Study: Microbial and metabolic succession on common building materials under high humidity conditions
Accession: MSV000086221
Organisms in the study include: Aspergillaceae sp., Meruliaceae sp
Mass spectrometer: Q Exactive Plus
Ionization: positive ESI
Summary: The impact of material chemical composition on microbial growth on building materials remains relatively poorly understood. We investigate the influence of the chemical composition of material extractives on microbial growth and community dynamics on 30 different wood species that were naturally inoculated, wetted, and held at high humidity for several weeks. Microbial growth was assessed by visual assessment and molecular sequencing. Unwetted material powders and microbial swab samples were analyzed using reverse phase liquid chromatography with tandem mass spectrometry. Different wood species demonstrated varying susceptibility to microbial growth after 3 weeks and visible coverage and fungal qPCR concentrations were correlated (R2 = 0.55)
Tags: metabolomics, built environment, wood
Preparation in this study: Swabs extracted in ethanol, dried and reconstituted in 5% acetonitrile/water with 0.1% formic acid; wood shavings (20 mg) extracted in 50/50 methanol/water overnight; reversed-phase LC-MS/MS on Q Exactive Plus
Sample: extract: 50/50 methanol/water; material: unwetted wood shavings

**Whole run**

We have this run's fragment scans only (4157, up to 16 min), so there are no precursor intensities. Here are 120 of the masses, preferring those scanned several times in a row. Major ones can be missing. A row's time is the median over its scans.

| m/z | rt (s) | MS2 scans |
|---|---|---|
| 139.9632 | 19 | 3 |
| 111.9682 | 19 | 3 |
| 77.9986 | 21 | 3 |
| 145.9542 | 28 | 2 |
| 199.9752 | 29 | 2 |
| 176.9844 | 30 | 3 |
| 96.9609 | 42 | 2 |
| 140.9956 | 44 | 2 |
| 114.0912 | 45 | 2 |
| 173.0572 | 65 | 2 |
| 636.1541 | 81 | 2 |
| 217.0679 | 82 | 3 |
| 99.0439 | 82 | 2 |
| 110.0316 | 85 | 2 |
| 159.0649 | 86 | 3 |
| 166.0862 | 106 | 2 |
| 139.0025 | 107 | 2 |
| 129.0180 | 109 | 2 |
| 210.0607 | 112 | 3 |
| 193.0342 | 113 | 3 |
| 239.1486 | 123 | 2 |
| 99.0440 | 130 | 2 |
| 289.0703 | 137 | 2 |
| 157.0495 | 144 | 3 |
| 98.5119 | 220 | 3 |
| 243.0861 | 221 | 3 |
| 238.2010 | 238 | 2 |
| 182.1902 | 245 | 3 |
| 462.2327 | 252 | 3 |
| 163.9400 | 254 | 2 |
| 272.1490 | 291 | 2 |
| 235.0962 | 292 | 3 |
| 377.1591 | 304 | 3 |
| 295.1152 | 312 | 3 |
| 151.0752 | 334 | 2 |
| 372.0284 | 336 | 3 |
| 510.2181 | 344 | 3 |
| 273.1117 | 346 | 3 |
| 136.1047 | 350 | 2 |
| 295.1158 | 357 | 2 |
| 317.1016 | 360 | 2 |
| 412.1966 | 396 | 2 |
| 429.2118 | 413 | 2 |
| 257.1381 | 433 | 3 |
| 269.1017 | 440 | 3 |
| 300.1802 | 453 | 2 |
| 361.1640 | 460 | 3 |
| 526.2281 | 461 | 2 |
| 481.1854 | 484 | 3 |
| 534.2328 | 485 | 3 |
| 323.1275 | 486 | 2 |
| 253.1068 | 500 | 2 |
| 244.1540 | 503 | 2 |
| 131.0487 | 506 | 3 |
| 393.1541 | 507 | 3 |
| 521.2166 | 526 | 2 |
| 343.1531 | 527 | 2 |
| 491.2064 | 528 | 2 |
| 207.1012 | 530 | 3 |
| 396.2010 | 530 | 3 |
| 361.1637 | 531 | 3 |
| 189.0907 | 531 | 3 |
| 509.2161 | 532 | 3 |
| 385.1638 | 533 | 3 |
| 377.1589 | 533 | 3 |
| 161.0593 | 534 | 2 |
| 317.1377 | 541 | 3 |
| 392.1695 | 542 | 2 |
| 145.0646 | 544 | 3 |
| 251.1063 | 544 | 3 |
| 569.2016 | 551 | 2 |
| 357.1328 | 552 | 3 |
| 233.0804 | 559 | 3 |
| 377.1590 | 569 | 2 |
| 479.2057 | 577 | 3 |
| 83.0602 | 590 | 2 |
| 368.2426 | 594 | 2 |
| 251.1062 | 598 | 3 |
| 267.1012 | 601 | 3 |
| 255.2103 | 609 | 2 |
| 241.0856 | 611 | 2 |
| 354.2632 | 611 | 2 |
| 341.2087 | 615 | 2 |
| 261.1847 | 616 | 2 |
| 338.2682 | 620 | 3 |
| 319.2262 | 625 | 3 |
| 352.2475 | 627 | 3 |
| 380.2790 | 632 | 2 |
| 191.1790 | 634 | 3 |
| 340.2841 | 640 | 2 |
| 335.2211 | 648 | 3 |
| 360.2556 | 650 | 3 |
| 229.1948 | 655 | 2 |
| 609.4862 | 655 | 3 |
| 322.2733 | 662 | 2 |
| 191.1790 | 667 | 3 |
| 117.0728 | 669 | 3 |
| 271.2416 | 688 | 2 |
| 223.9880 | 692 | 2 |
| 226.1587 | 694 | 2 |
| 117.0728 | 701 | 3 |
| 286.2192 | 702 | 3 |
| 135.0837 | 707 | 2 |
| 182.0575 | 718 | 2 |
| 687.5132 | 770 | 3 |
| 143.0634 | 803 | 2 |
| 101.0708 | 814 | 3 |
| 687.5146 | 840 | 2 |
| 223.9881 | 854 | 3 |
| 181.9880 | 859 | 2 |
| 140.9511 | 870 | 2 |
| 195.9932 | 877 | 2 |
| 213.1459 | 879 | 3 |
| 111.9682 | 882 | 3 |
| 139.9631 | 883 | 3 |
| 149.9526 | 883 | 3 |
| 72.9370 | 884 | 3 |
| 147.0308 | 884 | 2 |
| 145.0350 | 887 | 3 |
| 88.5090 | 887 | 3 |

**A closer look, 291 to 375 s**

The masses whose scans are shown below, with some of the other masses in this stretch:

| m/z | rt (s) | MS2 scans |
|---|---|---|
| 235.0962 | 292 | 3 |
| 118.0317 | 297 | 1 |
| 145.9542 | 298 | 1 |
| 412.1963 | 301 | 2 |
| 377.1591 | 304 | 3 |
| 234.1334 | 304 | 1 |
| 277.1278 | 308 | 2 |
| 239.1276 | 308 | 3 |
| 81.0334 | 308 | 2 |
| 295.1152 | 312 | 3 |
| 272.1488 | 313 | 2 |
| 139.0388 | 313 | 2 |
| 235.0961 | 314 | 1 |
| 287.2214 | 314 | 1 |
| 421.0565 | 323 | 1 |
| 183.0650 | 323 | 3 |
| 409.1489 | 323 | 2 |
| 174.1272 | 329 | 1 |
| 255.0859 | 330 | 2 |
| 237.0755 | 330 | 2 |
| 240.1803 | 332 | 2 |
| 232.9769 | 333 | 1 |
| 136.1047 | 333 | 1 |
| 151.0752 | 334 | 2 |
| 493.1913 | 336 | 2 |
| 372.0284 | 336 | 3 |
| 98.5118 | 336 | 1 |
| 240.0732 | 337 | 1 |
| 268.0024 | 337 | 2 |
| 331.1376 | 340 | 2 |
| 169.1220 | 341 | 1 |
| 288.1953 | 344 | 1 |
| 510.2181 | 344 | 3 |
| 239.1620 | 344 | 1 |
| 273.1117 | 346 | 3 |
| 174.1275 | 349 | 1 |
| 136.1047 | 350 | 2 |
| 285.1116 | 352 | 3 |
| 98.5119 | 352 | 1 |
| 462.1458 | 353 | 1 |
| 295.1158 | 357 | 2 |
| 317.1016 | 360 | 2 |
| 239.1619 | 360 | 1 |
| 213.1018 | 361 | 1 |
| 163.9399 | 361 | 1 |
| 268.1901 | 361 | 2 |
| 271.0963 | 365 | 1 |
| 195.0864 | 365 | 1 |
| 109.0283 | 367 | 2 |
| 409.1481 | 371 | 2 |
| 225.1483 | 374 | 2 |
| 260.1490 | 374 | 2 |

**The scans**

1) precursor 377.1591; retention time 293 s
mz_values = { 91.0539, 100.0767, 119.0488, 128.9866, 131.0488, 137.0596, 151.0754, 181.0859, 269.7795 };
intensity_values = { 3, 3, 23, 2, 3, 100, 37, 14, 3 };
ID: The ion is C20H25O7+.
Fragment ions:
119.0488: C8H7O+
137.0596: C8H9O2+
151.0754: C9H11O2+
181.0859: C10H13O3+

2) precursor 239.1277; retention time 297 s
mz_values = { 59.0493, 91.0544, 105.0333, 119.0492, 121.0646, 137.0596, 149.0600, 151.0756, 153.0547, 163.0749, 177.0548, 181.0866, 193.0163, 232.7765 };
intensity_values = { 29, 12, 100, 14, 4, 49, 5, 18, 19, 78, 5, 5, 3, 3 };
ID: Likely formula C13H18O4 ([M+H]+, ion C13H19O4+).
Fragment ions:
59.0493: C3H7O+
91.0544: C7H7+
105.0333: C7H5O+
119.0492: C8H7O+
137.0596: C8H9O2+
149.0600: C9H9O2+
151.0756: C9H11O2+
153.0547: C8H9O3+
163.0749: C10H11O2+
177.0548: C10H9O3+
181.0866: C10H13O3+
Chance of each structure for C13H18O4 [M+H]+:
14% 2-[2-(2-methoxyethoxy)ethoxy]-1-phenylethanone, COCCOCCOCC(=O)c1ccccc1
9% 1-(2-hydroxypropoxy)propan-2-yl benzoate, CC(O)COCC(C)OC(=O)c1ccccc1
77% something else

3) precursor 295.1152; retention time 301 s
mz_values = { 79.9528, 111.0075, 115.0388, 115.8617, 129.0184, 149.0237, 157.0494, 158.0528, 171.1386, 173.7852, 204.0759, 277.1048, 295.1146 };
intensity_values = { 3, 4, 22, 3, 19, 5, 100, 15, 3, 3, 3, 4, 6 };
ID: Fragments with one fitting formula: 157.0494 C7H9O4+, 129.0184 C5H5O4+, 115.0388 C5H7O3+. Formula candidates: C13H18F3O4+ 0.13. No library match.

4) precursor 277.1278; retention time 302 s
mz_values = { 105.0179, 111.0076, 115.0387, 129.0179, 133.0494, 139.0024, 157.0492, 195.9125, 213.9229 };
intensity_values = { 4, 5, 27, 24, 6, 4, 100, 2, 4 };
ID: Putatively Triethyl citrate (C12H20O7, [M+H]+): CCOC(=O)CC(O)(CC(=O)OCC)C(=O)OCC.
Fragment ions:
105.0179: C3H5O4+
111.0076: C5H3O3+
115.0387: C5H7O3+
129.0179: C5H5O4+
133.0494: C5H9O4+
157.0492: C7H9O4+

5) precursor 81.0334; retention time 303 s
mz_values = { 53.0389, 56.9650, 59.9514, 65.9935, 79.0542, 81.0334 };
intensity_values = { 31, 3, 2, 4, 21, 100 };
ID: The ion is C5H5O+.
Fragment ions:
53.0389: C4H5+
81.0334: C5H5O+ (precursor)

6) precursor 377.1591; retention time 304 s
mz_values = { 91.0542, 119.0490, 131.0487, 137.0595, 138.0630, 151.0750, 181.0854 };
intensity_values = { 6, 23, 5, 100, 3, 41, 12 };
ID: The ion is C20H25O7+.
Fragment ions:
91.0542: C7H7+
119.0490: C8H7O+
131.0487: C9H7O+
137.0595: C8H9O2+
151.0750: C9H11O2+
181.0854: C10H13O3+

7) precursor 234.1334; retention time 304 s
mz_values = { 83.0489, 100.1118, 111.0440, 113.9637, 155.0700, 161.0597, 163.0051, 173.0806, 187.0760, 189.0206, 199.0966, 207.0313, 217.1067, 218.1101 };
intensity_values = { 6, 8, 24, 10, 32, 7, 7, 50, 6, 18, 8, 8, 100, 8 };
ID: The ion is C10H20NO5+.
Fragment ions:
83.0489: C5H7O+
111.0440: C6H7O2+
155.0700: C8H11O3+
173.0806: C8H13O4+
199.0966: C10H15O4+
217.1067: C10H17O5+

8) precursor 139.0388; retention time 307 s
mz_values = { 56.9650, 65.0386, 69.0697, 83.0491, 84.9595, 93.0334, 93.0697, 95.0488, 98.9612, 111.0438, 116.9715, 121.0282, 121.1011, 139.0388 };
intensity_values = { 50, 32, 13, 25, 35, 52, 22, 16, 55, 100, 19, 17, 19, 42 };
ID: The ion is C7H7O3+.
Fragment ions:
65.0386: C5H5+
83.0491: C5H7O+
93.0334: C6H5O+
95.0488: C6H7O+
111.0438: C6H7O2+
121.0282: C7H5O2+
139.0388: C7H7O3+ (precursor)

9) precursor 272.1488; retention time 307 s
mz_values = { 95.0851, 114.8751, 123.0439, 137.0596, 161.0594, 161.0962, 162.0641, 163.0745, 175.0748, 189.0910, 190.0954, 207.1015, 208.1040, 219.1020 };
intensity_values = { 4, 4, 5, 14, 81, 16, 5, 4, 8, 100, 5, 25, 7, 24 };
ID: Likely formula C13H18O5 ([M+NH4]+, ion C13H22NO5+).
Fragment ions:
123.0439: C7H7O2+
137.0596: C8H9O2+
161.0594: C10H9O2+
161.0962: C11H13O+
175.0748: C11H11O2+
189.0910: C12H13O2+
207.1015: C12H15O3+
219.1020: C13H15O3+

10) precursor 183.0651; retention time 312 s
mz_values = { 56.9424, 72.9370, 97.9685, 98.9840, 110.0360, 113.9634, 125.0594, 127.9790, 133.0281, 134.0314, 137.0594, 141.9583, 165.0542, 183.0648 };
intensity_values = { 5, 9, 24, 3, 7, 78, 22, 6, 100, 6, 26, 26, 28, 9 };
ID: Likely formula C9H10O4 ([M+H]+, ion C9H11O4+).
Fragment ions:
125.0594: C7H9O2+
133.0281: C8H5O2+
137.0594: C8H9O2+
165.0542: C9H9O3+
183.0648: C9H11O4+ (precursor)

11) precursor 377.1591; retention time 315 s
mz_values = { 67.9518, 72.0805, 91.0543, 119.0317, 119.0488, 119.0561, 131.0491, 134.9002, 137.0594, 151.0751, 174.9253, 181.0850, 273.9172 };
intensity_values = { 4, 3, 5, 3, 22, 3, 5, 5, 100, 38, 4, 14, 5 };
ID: Likely formula C20H24O7 ([M+H]+, ion C20H25O7+).
Fragment ions:
91.0543: C7H7+
119.0488: C8H7O+
131.0491: C9H7O+
137.0594: C8H9O2+
151.0751: C9H11O2+
181.0850: C10H13O3+

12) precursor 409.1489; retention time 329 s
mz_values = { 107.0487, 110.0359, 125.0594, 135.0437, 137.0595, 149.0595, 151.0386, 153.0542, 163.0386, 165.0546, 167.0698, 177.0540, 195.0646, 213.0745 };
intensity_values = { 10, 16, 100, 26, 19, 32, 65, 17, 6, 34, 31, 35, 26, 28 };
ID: Likely formula C20H24O9 ([M+H]+, ion C20H25O9+).
Fragment ions:
107.0487: C7H7O+
110.0359: C6H6O2+•
125.0594: C7H9O2+
135.0437: C8H7O2+
137.0595: C8H9O2+
149.0595: C9H9O2+
151.0386: C8H7O3+
153.0542: C8H9O3+
163.0386: C9H7O3+
165.0546: C9H9O3+
167.0698: C9H11O3+
177.0540: C10H9O3+
195.0646: C10H11O4+
Chance of each structure for C20H24O9 [M+H]+:
8% COc1cc(C(=O)C(CO)Oc2ccc(C(O)C(O)CO)cc2OC)ccc1O (in silico)
3% COc1cc(C(O)C(CO)Oc2c(OC)cc(C(=O)CO)cc2OC)ccc1O
89% something else

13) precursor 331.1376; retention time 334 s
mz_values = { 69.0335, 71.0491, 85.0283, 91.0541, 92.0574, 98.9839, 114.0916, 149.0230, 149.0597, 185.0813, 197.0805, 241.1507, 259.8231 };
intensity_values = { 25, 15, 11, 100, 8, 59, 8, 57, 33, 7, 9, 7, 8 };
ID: Fragments with one fitting formula: 114.0916 C6H12NO+, 91.0541 C7H7+, 85.0283 C4H5O2+, 71.0491 C4H7O+, 69.0335 C4H5O+. Formula: undetermined. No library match.

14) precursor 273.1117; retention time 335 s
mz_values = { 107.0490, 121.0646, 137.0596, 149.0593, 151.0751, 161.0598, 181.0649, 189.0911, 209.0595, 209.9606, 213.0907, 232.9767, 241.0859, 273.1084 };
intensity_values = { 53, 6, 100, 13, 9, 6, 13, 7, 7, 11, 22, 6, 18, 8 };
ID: The ion is C16H17O4+.
Fragment ions:
107.0490: C7H7O+
121.0646: C8H9O+
137.0596: C8H9O2+
149.0593: C9H9O2+
151.0751: C9H11O2+
161.0598: C10H9O2+
181.0649: C13H9O+
189.0911: C12H13O2+
209.0595: C14H9O2+
213.0907: C14H13O2+
241.0859: C15H13O3+

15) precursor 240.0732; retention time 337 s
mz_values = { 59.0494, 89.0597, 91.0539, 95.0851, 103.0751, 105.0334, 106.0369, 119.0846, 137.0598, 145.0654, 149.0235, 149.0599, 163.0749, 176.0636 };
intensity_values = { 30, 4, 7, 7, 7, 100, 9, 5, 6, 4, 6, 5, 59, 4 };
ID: Fragments with one fitting formula: 137.0598 C8H9O2+, 103.0751 C5H11O2+, 91.0539 C7H7+, 59.0494 C3H7O+. Formula: undetermined. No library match.

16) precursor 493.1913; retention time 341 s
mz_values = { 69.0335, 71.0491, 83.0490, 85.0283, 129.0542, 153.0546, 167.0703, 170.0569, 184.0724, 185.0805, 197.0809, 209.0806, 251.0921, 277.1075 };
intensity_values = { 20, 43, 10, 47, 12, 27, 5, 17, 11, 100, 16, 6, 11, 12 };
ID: [M+H]+ of C21H32O13; a weak lead is COc1cc(OC2OC(CO)C(O)C(O)C2OC2OC(C)C(O)C(O)C2O)cc(OC)c1OC or something close to it.
Fragment ions:
69.0335: C4H5O+
71.0491: C4H7O+
83.0490: C5H7O+
85.0283: C4H5O2+
129.0542: C6H9O3+
153.0546: C8H9O3+
167.0703: C9H11O3+
170.0569: C8H10O4+•
185.0805: C9H13O4+
197.0809: C10H13O4+
209.0806: C11H13O4+
251.0921: C13H15O5+

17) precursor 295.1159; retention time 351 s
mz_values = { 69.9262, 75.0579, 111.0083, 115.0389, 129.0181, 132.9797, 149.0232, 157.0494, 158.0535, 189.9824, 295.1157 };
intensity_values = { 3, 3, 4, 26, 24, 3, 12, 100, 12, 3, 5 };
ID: Fragments with one fitting formula: 157.0494 C7H9O4+, 129.0181 C5H5O4+, 115.0389 C5H7O3+. Formula: undetermined. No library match.

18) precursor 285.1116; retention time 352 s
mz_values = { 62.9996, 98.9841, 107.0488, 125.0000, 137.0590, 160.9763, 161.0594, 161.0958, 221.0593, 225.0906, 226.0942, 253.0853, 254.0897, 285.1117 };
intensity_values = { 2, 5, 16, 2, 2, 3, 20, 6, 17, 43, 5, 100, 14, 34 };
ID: The ion is C17H17O4+.
Fragment ions:
107.0488: C7H7O+
161.0594: C10H9O2+
161.0958: C11H13O+
221.0593: C15H9O2+
225.0906: C15H13O2+
253.0853: C16H13O3+
285.1117: C17H17O4+ (precursor)

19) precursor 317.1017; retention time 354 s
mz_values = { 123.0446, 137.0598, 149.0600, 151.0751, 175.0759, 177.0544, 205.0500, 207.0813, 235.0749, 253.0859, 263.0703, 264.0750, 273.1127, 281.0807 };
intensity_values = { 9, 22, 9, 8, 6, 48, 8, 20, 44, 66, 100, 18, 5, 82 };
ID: Likely formula C17H16O6 ([M+H]+, ion C17H17O6+).
Fragment ions:
123.0446: C7H7O2+
137.0598: C8H9O2+
149.0600: C9H9O2+
151.0751: C9H11O2+
175.0759: C11H11O2+
177.0544: C10H9O3+
205.0500: C11H9O4+
235.0749: C16H11O2+
253.0859: C16H13O3+
263.0703: C17H11O3+
273.1127: C16H17O4+
281.0807: C17H13O4+

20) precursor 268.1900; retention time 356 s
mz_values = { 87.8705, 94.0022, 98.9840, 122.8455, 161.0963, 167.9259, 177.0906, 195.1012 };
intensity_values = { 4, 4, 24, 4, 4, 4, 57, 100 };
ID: The ion is C15H26NO3+.
Fragment ions:
195.1012: C11H15O3+

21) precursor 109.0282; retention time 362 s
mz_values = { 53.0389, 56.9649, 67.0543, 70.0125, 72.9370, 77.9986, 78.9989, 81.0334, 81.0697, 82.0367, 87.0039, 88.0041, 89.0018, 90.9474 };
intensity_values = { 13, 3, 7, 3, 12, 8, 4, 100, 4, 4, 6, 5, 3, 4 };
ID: The ion is C6H5O2+. May be an in-source fragment.
Fragment ions:
53.0389: C4H5+
81.0334: C5H5O+

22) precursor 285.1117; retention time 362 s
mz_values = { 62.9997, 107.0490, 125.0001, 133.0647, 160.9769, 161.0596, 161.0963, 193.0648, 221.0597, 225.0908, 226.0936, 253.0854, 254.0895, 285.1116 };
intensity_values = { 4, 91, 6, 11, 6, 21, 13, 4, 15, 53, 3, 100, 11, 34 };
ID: The ion is C17H17O4+.
Fragment ions:
107.0490: C7H7O+
133.0647: C9H9O+
161.0596: C10H9O2+
161.0963: C11H13O+
221.0597: C15H9O2+
225.0908: C15H13O2+
253.0854: C16H13O3+
285.1116: C17H17O4+ (precursor)

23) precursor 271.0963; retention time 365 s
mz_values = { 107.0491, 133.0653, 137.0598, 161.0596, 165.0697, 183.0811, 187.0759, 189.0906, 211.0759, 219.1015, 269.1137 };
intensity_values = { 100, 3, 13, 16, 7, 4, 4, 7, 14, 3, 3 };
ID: The ion is C16H15O4+.
Fragment ions:
107.0491: C7H7O+
137.0598: C8H9O2+
161.0596: C10H9O2+
165.0697: C13H9+
187.0759: C12H11O2+
189.0906: C12H13O2+
211.0759: C14H11O2+

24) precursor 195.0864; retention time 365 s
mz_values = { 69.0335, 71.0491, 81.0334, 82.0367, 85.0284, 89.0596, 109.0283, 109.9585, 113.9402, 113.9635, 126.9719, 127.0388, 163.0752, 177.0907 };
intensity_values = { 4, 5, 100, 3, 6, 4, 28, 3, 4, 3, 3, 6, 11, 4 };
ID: Level 3: C7H14O6 | [M+H]+ | Quebrachitol or isomer | OC1C(O)C(O)C(O)C(O)C1OC.
Fragment ions:
69.0335: C4H5O+
71.0491: C4H7O+
81.0334: C5H5O+
85.0284: C4H5O2+
109.0283: C6H5O2+
127.0388: C6H7O3+

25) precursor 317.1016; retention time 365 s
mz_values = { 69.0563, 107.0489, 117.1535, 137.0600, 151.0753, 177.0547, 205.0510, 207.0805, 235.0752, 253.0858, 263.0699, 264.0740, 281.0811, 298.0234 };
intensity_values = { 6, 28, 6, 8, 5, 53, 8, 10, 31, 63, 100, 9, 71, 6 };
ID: Likely formula C17H16O6 ([M+H]+, ion C17H17O6+).
Fragment ions:
107.0489: C7H7O+
137.0600: C8H9O2+
151.0753: C9H11O2+
177.0547: C10H9O3+
207.0805: C15H11O+
235.0752: C16H11O2+
253.0858: C16H13O3+
263.0699: C17H11O3+
281.0811: C17H13O4+

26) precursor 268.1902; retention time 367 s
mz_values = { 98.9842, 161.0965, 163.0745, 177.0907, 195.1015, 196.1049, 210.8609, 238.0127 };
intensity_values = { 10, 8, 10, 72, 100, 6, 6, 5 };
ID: The ion is C15H26NO3+.
Fragment ions:
195.1015: C11H15O3+

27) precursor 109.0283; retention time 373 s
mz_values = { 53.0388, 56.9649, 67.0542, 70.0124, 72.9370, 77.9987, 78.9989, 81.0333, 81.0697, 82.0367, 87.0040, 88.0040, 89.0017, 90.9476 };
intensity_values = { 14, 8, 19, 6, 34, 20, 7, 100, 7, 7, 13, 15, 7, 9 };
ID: The ion is C6H5O2+.
Fragment ions:
53.0388: C4H5+
81.0333: C5H5O+
Chance of each structure:
23% 1,4-benzoquinone, O=C1C=CC(=O)C=C1 as [M+H]+
18% 1,2-Benzoquinone, O=C1C=CC=CC1=O as [M+H]+
10% 5-Hydroxymethyl-2-furancarboxaldehyde, O=Cc1ccc(CO)o1 as [M+H-H2O]+
5% Pyrogallol, Oc1cccc(O)c1O as [M+H-H2O]+
3% Hydroxyquinol, Oc1ccc(O)c(O)c1 as [M+H-H2O]+
41% something else

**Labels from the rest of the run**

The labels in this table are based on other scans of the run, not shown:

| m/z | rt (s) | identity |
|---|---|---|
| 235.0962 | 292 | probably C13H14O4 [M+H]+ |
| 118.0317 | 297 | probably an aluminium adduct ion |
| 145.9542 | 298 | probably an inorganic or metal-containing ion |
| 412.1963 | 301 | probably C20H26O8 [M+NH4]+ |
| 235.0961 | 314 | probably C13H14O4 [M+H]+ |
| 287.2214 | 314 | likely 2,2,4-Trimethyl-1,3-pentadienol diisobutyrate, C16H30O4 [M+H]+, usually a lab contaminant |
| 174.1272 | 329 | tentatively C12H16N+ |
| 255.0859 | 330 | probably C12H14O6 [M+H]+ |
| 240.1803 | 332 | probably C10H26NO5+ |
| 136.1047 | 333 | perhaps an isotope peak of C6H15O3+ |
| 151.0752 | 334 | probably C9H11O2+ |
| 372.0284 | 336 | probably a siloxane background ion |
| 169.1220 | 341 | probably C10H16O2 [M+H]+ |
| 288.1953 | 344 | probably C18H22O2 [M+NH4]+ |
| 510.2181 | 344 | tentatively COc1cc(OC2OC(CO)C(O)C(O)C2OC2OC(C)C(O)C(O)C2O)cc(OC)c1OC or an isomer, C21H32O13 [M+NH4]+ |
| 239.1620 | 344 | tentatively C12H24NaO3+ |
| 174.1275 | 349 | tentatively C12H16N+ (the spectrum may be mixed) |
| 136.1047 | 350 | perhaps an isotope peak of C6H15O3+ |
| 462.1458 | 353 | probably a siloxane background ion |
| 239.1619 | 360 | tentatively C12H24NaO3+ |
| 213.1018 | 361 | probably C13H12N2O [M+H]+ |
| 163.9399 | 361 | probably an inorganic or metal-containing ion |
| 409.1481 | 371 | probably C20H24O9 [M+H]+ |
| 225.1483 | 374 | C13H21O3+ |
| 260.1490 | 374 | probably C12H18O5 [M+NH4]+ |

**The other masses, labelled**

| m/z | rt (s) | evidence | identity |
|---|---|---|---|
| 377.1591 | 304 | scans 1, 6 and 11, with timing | probably [M+H-H2O]+ of the molecule that gives 412.1963 (C20H26O8) |
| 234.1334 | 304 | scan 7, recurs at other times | C10H20NO5+ (perhaps background, or a peak's tail) |
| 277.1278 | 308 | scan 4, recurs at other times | putatively Triethyl citrate, C12H20O7 [M+H]+, usually a lab contaminant (perhaps background, or a peak's tail) |
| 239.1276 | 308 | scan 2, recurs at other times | probably C13H18O4 [M+H]+ (perhaps background, or a peak's tail) |
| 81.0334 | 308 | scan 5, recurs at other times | C5H5O+ (perhaps background, or a peak's tail) |
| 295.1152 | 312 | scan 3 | unknown |
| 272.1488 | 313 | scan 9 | probably C13H18O5 [M+NH4]+ |
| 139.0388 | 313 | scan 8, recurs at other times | C7H7O3+ (perhaps background, or a peak's tail) |
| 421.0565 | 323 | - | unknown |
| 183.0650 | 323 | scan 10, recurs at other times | probably C9H10O4 [M+H]+ (perhaps background, or a peak's tail) |
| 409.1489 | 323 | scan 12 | probably C20H24O9 [M+H]+ |
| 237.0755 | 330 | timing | probably [M+H-H2O]+ of the molecule that gives 255.0859 (C12H14O6) |
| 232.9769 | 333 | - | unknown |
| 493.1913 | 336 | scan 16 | tentatively COc1cc(OC2OC(CO)C(O)C(O)C2OC2OC(C)C(O)C(O)C2O)cc(OC)c1OC or an isomer, C21H32O13 [M+H]+ |
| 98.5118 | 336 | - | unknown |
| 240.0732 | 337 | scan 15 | unknown |
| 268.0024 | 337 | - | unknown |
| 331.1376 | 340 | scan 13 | unknown |
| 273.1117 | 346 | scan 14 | C16H17O4+ |
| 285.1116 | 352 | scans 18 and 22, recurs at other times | C17H17O4+ (perhaps background, or a peak's tail) |
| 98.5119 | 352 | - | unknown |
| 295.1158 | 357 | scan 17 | unknown |
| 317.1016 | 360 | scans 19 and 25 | probably C17H16O6 [M+H]+ |
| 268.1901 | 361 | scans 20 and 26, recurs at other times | C15H26NO3+ (perhaps background, or a peak's tail) |
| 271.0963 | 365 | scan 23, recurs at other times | C16H15O4+ (perhaps background, or a peak's tail) |
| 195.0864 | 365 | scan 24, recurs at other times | tentatively Quebrachitol or an isomer, C7H14O6 [M+H]+ (perhaps background, or a peak's tail) |
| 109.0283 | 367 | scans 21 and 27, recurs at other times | C6H5O2+ (perhaps background, or a peak's tail) |

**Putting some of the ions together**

- At 301 s, 2 masses probably come from one molecule, C20H26O8: 412.1963 [M+NH4]+ and 377.1591 [M+H-H2O]+.
- At 330 s, 2 masses probably come from one molecule, C12H14O6: 255.0859 [M+H]+ and 237.0755 [M+H-H2O]+.